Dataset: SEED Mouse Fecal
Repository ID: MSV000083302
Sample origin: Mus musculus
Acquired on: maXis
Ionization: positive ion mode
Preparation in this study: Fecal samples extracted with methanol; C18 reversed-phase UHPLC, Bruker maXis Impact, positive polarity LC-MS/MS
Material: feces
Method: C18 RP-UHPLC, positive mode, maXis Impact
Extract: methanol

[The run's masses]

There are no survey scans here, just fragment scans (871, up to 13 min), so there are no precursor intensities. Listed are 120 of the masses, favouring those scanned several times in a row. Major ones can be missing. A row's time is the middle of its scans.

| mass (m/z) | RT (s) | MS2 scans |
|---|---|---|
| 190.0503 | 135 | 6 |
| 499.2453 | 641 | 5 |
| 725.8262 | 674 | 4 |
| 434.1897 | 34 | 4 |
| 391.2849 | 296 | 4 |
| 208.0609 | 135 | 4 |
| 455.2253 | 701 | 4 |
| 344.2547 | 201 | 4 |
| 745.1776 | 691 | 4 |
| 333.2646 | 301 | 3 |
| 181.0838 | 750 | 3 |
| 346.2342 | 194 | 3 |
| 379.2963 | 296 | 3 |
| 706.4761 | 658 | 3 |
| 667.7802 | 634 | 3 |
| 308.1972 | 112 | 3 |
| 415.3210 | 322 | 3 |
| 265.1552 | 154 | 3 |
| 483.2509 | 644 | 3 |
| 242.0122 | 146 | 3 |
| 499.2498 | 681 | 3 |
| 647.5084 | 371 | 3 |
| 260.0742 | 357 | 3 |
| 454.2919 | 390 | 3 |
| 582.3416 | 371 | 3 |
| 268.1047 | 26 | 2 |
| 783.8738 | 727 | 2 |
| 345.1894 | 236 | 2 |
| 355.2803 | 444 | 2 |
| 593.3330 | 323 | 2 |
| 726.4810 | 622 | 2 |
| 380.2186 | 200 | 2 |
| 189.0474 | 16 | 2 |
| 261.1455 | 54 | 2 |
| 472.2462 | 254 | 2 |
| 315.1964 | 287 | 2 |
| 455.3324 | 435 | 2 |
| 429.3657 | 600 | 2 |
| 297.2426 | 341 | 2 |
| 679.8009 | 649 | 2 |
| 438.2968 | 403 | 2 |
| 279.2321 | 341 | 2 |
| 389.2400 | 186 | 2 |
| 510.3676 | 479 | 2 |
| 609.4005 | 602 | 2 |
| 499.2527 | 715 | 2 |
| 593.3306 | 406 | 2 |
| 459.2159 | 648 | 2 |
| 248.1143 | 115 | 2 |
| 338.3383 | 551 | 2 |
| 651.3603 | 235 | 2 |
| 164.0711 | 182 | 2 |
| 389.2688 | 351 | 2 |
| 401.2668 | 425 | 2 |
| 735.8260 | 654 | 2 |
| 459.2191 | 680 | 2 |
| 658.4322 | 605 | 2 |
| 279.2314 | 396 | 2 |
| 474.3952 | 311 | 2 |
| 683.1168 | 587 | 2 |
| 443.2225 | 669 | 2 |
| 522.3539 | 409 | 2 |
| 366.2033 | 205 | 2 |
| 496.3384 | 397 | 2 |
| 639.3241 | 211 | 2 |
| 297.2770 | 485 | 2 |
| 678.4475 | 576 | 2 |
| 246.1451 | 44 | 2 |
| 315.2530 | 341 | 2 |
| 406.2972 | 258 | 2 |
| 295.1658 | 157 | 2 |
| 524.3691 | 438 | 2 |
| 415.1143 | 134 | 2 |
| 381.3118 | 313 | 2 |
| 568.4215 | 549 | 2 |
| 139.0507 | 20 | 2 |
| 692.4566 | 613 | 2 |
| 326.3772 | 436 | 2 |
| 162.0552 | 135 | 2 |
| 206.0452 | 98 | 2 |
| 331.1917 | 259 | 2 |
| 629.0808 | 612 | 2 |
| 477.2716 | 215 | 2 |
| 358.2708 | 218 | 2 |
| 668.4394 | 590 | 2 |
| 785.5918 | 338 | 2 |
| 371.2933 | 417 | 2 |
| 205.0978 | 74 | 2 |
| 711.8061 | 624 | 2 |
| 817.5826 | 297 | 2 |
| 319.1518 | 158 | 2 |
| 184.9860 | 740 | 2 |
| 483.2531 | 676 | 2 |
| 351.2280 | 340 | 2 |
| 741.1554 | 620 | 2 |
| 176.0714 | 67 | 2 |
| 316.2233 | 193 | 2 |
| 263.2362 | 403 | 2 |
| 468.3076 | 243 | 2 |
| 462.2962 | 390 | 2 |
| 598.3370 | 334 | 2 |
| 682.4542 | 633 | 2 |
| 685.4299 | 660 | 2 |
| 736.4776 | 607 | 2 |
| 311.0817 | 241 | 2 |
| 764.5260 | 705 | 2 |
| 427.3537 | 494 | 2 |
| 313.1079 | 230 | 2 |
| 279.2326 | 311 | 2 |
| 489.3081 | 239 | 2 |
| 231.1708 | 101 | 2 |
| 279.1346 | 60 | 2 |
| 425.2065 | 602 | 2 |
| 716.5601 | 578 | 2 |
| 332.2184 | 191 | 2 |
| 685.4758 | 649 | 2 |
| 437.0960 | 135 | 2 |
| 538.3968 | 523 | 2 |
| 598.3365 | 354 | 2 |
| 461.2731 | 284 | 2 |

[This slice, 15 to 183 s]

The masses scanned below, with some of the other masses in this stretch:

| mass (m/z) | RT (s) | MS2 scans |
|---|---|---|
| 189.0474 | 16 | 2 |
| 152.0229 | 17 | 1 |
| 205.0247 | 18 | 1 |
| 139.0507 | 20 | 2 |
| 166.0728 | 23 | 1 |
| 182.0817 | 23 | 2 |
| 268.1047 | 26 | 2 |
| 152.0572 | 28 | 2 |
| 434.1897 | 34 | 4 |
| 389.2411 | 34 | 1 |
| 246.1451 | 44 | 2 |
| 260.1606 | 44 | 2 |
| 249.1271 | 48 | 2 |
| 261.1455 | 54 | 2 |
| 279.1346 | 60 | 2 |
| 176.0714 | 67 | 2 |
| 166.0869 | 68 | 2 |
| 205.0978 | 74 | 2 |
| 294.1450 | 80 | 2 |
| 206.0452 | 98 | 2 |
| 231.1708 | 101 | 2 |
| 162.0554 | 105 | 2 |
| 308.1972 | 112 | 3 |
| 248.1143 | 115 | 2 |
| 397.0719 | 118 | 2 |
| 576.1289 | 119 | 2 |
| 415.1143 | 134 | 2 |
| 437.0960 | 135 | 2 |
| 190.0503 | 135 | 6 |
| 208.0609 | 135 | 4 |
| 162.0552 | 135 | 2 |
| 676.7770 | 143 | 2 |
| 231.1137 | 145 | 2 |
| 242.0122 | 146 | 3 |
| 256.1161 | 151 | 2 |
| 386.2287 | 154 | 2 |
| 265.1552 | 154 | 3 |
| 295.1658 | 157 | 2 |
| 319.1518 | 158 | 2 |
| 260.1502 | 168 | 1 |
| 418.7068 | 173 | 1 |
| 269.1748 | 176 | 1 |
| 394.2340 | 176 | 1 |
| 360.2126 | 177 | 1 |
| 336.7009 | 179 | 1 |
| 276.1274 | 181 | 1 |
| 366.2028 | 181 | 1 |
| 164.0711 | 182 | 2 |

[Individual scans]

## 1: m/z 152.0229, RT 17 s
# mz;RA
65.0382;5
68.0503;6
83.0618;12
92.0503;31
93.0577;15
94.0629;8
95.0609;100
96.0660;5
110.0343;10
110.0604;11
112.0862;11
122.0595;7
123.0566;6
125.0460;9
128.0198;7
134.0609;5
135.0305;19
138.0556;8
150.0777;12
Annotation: No formula scored well. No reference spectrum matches.

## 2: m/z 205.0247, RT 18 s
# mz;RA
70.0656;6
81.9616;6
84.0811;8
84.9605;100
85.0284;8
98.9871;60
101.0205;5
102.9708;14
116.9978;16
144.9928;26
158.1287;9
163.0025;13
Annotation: Probably not a sample metabolite as such: calcium adduct ion, CaC3H9N4O4+. Confidence 0.63.

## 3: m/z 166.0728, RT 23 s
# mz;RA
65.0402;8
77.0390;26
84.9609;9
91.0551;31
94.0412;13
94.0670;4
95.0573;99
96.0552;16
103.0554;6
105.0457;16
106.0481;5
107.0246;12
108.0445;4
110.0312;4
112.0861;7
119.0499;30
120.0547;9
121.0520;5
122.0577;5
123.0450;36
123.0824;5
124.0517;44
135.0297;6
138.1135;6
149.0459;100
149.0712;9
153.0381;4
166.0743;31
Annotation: C6H8N5O+; most likely C6H7N5O as [M+H]+. No structure assigned.

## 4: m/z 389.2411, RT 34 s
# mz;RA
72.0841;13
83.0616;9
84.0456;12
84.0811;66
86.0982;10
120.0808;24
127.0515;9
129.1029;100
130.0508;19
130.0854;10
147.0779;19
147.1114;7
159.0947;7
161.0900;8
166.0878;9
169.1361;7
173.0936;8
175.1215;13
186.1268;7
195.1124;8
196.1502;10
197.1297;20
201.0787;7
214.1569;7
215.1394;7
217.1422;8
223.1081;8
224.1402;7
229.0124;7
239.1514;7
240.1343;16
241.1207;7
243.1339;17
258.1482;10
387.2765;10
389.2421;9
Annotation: Low-mass fragments fit 147.1114 C6H15N2O2+, 86.0982 C5H12N+, 84.0811 C5H10N+, 84.0456 C4H6NO+, 83.0616 C4H7N2+. Possible markers: 84.0811 (lysine or pipecolate immonium). Tentative formulas, best first: C22H33N2O4+, score 0.08. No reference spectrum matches.

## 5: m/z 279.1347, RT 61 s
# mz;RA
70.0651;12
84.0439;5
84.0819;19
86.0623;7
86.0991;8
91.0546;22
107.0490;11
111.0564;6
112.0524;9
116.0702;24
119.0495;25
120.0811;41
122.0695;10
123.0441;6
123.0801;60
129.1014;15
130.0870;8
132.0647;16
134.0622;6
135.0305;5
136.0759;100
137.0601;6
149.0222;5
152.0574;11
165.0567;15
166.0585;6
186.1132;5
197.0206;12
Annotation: C14H19N2O4+; most likely C14H18N2O4 as [M+H]+. No structure assigned. Confidence 0.97.
Assigned peaks:
186.1132 C9H16NO3+ (C5H3NO lost)
165.0567 C9H9O3+
149.0222 C8H5O3+
137.0601 C8H9O2+
136.0759 C8H10NO+
134.0622 C8H8NO+
132.0647 C5H10NO3+
130.0870 C6H12NO2+
129.1014 C6H13N2O+
123.0801 C8H11O+
123.0441 C7H7O2+
120.0811 C8H10N+
119.0495 C8H7O+
116.0702 C5H10NO2+
111.0564 C5H7N2O+
107.0490 C7H7O+
91.0546 C7H7+
84.0819 C5H10N+
84.0439 C4H6NO+
70.0651 C4H8N+
Candidates for C14H18N2O4 [M+H]+, with the chance of each:
NC(Cc1ccccc1)C(=O)N1CC(O)CC1C(=O)O 0.08
prolyltyrosine, O=C(O)C(Cc1ccc(O)cc1)NC(=O)C1CCCN1 0.05
other 0.87

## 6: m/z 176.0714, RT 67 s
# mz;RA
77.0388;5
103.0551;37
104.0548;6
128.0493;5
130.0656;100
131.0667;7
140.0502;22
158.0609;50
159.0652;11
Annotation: C10H10NO2+; most likely C10H9NO2 as [M+H]+. No structure assigned. Confidence 0.97. Class: Quinolines and derivatives.
Assigned peaks:
158.0609 C10H8NO+ (H2O lost)
140.0502 C10H6N+ (2 H2O lost)
130.0656 C9H8N+ (CH2O2 lost)
128.0493 C9H6N+ (CH4O2 lost)
103.0551 C8H7+ (C2H3NO2 lost)
77.0388 C6H5+ (C4H5NO2 lost)
Candidates for C10H9NO2 [M+H]+, with the chance of each:
4-hydroxy-3-methyl-1H-quinolin-2-one, Cc1c(O)c2ccccc2[nH]c1=O 0.35
7-hydroxy-8-methyl-1H-quinolin-2-one, Cc1c(O)ccc2ccc(=O)[nH]c12 0.03
other 0.62

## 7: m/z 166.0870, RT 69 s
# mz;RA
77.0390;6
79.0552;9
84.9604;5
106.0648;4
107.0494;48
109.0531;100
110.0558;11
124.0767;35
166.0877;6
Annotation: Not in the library, but it fragments like N-(2,4-Dimethylphenyl)acetamide (CC(=O)Nc1ccc(C)cc1C) offset by +1.9793 = +O -CH2. Likely C9H11NO2, observed as [M+H]+. The link is tentative.
Assigned peaks:
166.0877 C9H12NO2+ (precursor)
124.0767 C7H10NO+ (C2H2O lost)
107.0494 C7H7O+ (C2H5NO lost)
106.0648 C7H8N+ (C2H4O2 lost)
79.0552 C6H7+ (C3H5NO2 lost)

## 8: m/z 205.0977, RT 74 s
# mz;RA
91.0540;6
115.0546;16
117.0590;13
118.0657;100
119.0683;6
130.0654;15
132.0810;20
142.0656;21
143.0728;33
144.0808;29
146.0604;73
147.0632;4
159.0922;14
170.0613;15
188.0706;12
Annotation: [M+H]+, C11H12N2O2, NC(Cc1c[nH]c2ccccc12)C(=O)O, Tryptophan [level 2]. Belongs to Organoheterocyclic compounds > Indoles and derivatives.
Assigned peaks:
188.0706 C11H10NO2+ (NH3 lost)
170.0613 C11H8NO+ (H2O + NH3 lost)
159.0922 C10H11N2+ tryptophan immonium
146.0604 C9H8NO+ (C2H5NO lost)
144.0808 C10H10N+ (CH3NO2 lost)
142.0656 C10H8N+ (CH5NO2 lost)
132.0810 C9H10N+ (*Cc1c[nH]c2ccccc12)
130.0654 C9H8N+ indolylmethyl (quinolinium)
118.0657 C8H8N+ (*c1c[nH]c2ccccc12)
115.0546 C9H7+ (C2H6N2O2 lost)
91.0540 C7H7+

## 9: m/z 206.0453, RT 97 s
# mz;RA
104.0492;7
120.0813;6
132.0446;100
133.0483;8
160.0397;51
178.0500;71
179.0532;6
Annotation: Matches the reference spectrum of xanthurenic acid. Formula C10H7NO4, ion [M+H]+, structure O=C(O)c1cc(O)c2cccc(O)c2n1.
Assigned peaks:
178.0500 C9H8NO3+ (CO lost)
160.0397 C9H6NO2+ (CH2O2 lost)
132.0446 C8H6NO+ (C2H2O3 lost)
104.0492 C7H6N+

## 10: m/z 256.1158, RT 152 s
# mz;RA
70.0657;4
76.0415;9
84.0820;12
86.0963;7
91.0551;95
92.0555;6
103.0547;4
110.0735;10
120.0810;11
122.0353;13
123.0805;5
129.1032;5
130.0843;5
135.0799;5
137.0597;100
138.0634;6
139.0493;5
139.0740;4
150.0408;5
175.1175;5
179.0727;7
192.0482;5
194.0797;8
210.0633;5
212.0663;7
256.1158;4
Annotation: Low-mass fragments fit 86.0963 C5H12N+, 84.0820 C5H10N+. Tentative formulas, best first: C12H18NO5+, score 0.21. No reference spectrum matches.

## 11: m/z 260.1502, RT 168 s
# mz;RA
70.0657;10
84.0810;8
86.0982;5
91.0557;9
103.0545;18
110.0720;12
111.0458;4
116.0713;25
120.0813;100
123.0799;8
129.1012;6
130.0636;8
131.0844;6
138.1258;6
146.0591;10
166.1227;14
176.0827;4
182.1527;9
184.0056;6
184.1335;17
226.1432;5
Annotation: C12H22NO5+; most likely C12H21NO5 as [M+H]+. No structure assigned. This scan alone may not settle the call. Confidence 0.80.
Assigned peaks:
184.1335 C10H18NO2+ (C2H4O3 lost)
182.1527 C11H20NO+ (CH2O4 lost)
166.1227 C10H16NO+ (C2H6O4 lost)
146.0591 C9H8NO+
131.0844 C10H11+
130.0636 C9H8N+
123.0799 C8H11O+
120.0813 C8H10N+
116.0713 C5H10NO2+
111.0458 C6H7O2+
103.0545 C8H7+
91.0557 C7H7+
86.0982 C5H12N+
84.0810 C5H10N+
70.0657 C4H8N+

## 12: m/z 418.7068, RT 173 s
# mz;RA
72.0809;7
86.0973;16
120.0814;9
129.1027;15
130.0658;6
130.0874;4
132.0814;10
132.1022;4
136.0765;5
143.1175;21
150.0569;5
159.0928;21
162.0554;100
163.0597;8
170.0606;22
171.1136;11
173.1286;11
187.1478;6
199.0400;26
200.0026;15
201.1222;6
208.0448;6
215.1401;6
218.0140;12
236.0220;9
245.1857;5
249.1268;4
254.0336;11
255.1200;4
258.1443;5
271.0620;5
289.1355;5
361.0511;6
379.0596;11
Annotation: Low-mass fragments fit 86.0973 C5H12N+, 72.0809 C4H10N+. Possible markers: 86.0973 (leucine or isoleucine immonium). No formula scored well. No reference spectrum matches.

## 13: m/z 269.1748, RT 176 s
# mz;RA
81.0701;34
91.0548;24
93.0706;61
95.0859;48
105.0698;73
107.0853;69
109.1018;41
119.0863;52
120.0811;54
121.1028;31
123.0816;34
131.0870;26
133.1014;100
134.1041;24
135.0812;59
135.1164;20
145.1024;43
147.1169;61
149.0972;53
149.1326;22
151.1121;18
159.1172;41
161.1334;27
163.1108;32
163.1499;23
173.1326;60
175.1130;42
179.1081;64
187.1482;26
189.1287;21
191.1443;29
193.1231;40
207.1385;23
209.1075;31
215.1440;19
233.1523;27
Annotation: Precursor loses 2 H2O to 233.1523, 3 H2O to 215.1440. Low-mass fragments fit 163.1499 C12H19+, 121.1028 C9H13+, 93.0706 C7H9+. No formula scored well. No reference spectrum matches.

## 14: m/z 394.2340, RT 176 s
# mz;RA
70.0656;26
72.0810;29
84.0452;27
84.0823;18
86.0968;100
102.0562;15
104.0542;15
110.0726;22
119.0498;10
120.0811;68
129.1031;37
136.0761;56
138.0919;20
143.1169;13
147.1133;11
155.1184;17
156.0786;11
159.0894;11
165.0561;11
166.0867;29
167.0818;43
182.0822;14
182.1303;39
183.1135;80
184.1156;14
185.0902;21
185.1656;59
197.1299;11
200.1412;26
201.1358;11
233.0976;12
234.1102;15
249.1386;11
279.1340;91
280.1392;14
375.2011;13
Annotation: Tentative composition C20H32N3O5+. Confidence 0.67.
Assigned peaks:
279.1340 C14H19N2O4+
249.1386 C17H17N2+
233.0976 C17H13O+
197.1299 C10H17N2O2+
185.1656 C10H21N2O+
183.1135 C9H15N2O2+
182.1303 C9H16N3O+
182.0822 C9H12NO3+
167.0818 C8H11N2O2+
166.0867 C9H12NO2+
165.0561 C9H9O3+
155.1184 C8H15N2O+
147.1133 C6H15N2O2+
143.1169 C7H15N2O+
138.0919 C8H12NO+
136.0761 C8H10NO+
129.1031 C6H13N2O+
120.0811 C8H10N+
119.0498 C8H7O+
110.0726 C5H8N3+
102.0562 C4H8NO2+
86.0968 C5H12N+
84.0823 C5H10N+
84.0452 C4H6NO+
72.0810 C4H10N+
70.0656 C4H8N+

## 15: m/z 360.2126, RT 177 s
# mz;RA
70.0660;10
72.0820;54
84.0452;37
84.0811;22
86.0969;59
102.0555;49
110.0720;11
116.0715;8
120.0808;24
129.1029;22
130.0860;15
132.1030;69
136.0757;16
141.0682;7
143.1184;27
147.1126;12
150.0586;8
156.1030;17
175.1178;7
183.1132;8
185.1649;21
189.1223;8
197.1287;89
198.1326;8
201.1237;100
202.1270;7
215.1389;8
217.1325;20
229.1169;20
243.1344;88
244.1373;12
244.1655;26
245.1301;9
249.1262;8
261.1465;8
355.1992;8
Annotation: C16H30N3O6+; most likely C16H29N3O6 as [M+H]+. No structure assigned. Confidence 0.98.
Assigned peaks:
261.1465 C11H21N2O5+ (C5H9NO lost)
249.1262 C13H17N2O3+
245.1301 C14H17N2O2+
244.1655 C11H22N3O3+
243.1344 C11H19N2O4+
229.1169 C10H17N2O4+
217.1325 C13H17N2O+
215.1389 C10H19N2O3+
201.1237 C9H17N2O3+
197.1287 C10H17N2O2+
189.1223 C8H17N2O3+
185.1649 C10H21N2O+
183.1132 C9H15N2O2+
156.1030 C8H14NO2+
147.1126 C6H15N2O2+
143.1184 C7H15N2O+
136.0757 C8H10NO+
132.1030 C6H14NO2+
130.0860 C6H12NO2+
129.1029 C6H13N2O+
120.0808 C8H10N+
116.0715 C5H10NO2+
110.0720 C5H8N3+
102.0555 C4H8NO2+
86.0969 C5H12N+
84.0811 C5H10N+
84.0452 C4H6NO+
72.0820 C4H10N+
70.0660 C4H8N+
Candidates for C16H29N3O6 [M+H]+, with the chance of each:
Val-Glu-Leu, CC(C)CC(NC(=O)C(CCC(=O)O)NC(=O)C(N)C(C)C)C(=O)O 0.11
Glu-Leu-Val, CC(C)CC(NC(=O)C(N)CCC(=O)O)C(=O)NC(C(=O)O)C(C)C 0.06
Val-Glu-Ile, CCC(C)C(NC(=O)C(CCC(=O)O)NC(=O)C(N)C(C)C)C(=O)O 0.06
Glu-Val-Leu, CC(C)CC(NC(=O)C(NC(=O)C(N)CCC(=O)O)C(C)C)C(=O)O 0.04
Glu-Ile-Val, CCC(C)C(NC(=O)C(N)CCC(=O)O)C(=O)NC(C(=O)O)C(C)C 0.03
other 0.70

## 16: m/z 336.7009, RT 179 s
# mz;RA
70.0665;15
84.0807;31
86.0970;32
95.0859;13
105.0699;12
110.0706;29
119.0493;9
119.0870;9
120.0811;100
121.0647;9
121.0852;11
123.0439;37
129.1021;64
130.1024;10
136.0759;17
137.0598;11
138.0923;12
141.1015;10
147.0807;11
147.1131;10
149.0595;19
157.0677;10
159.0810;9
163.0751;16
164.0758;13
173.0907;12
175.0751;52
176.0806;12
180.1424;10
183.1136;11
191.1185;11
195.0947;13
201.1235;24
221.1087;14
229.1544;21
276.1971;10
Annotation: Low-mass fragments fit 86.0970 C5H12N+, 84.0807 C5H10N+, 70.0665 C4H8N+. Possible markers: 86.0970 (leucine or isoleucine immonium), 84.0807 (lysine or pipecolate immonium), 70.0665 (proline immonium). No formula scored well. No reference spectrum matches.

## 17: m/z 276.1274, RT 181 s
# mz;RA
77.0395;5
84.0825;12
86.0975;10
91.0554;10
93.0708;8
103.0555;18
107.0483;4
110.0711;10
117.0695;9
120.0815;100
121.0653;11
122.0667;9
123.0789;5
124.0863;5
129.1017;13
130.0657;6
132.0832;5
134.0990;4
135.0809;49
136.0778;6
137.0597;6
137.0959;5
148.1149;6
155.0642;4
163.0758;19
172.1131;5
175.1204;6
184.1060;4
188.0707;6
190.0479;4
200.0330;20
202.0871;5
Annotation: Low-mass fragments fit 93.0708 C7H9+, 86.0975 C5H12N+, 84.0825 C5H10N+. No formula scored well. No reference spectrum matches.

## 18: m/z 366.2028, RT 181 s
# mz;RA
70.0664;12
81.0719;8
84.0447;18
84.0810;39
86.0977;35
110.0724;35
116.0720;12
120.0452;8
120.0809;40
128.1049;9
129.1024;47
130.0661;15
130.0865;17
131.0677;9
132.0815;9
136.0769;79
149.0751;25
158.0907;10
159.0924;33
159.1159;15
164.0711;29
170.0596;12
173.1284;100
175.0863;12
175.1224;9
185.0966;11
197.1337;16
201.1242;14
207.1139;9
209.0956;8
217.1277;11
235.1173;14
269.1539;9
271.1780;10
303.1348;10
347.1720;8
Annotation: C18H28N3O5+; most likely C18H27N3O5 as [M+H]+. No structure assigned. Confidence 0.72.
Assigned peaks:
303.1348 C16H19N2O4+
209.0956 C15H13O+
207.1139 C11H15N2O2+
201.1242 C9H17N2O3+
197.1337 C15H17+
185.0966 C13H13O+
175.1224 C11H15N2+
175.0863 C10H11N2O+
173.1284 C8H17N2O2+
170.0596 C11H8NO+
164.0711 C9H10NO2+
159.1159 C12H15+
159.0924 C10H11N2+
136.0769 C8H10NO+
132.0815 C9H10N+
130.0865 C6H12NO2+
130.0661 C9H8N+
129.1024 C6H13N2O+
120.0809 C8H10N+
120.0452 C7H6NO+
116.0720 C5H10NO2+
110.0724 C5H8N3+
86.0977 C5H12N+
84.0810 C5H10N+
84.0447 C4H6NO+
81.0719 C6H9+
70.0664 C4H8N+
Candidates for C18H27N3O5 [M+H]+, with the chance of each:
Ser-Leu-Phe, CC(C)CC(NC(=O)C(N)CO)C(=O)NC(Cc1ccccc1)C(=O)O 0.23
CC(C)CC(NC(=O)C(O)CN)C(=O)NC(Cc1ccccc1)C(=O)O 0.04
Tyr-Ala-Ile, CCC(C)C(NC(=O)C(C)NC(=O)C(N)Cc1ccc(O)cc1)C(=O)O 0.03
Ile-Tyr-Ala, CCC(C)C(N)C(=O)NC(Cc1ccc(O)cc1)C(=O)NC(C)C(=O)O 0.03
Ser-Ile-Phe, CCC(C)C(NC(=O)C(N)CO)C(=O)NC(Cc1ccccc1)C(=O)O 0.03
other 0.64

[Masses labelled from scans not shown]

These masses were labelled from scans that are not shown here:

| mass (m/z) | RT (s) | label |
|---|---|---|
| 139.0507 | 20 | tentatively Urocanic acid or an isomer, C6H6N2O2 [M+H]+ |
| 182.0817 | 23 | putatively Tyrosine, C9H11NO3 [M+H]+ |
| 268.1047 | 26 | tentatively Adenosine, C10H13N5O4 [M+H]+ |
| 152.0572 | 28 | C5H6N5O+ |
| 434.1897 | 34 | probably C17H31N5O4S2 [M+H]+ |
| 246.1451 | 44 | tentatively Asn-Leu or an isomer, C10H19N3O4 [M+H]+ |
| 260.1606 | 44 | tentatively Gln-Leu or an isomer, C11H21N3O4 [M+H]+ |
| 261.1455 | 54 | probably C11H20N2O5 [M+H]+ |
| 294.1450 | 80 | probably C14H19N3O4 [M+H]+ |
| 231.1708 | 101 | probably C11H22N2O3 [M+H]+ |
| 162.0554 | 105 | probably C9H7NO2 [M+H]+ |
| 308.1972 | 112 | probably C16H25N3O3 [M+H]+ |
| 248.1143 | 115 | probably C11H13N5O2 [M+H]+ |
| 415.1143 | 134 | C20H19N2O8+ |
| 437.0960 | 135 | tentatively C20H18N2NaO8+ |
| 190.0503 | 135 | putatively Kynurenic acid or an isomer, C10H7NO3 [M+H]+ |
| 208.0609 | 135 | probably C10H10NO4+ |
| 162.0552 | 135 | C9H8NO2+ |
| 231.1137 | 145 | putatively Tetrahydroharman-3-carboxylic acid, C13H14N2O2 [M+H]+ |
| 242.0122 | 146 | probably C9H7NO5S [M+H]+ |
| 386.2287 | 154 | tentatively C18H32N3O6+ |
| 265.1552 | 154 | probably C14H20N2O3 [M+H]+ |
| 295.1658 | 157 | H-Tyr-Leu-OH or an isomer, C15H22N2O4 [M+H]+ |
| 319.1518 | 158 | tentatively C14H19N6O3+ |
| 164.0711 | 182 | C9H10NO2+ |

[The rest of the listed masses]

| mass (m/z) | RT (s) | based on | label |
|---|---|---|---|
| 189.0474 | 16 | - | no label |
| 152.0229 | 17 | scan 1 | no label |
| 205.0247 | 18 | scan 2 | probably a calcium adduct ion |
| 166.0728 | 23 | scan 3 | probably C6H7N5O [M+H]+ |
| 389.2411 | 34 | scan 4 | no label |
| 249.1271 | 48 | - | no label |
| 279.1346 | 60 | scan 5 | probably C14H18N2O4 [M+H]+ |
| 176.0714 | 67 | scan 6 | probably C10H9NO2 [M+H]+ |
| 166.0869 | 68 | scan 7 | probably C9H11NO2 [M+H]+ |
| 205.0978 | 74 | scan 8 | putatively Tryptophan, C11H12N2O2 [M+H]+ |
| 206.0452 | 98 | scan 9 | putatively xanthurenic acid, C10H7NO4 [M+H]+ |
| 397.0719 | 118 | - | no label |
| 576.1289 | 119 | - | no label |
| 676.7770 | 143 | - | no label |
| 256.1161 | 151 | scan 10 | no label |
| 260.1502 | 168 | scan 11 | probably C12H21NO5 [M+H]+ |
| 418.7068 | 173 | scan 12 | no label |
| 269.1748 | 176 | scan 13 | no label |
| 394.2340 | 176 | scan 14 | tentatively C20H32N3O5+ |
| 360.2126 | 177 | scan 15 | probably C16H29N3O6 [M+H]+ |
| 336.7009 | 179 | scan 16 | no label |
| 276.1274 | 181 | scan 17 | no label |
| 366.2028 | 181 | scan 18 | probably C18H27N3O5 [M+H]+ |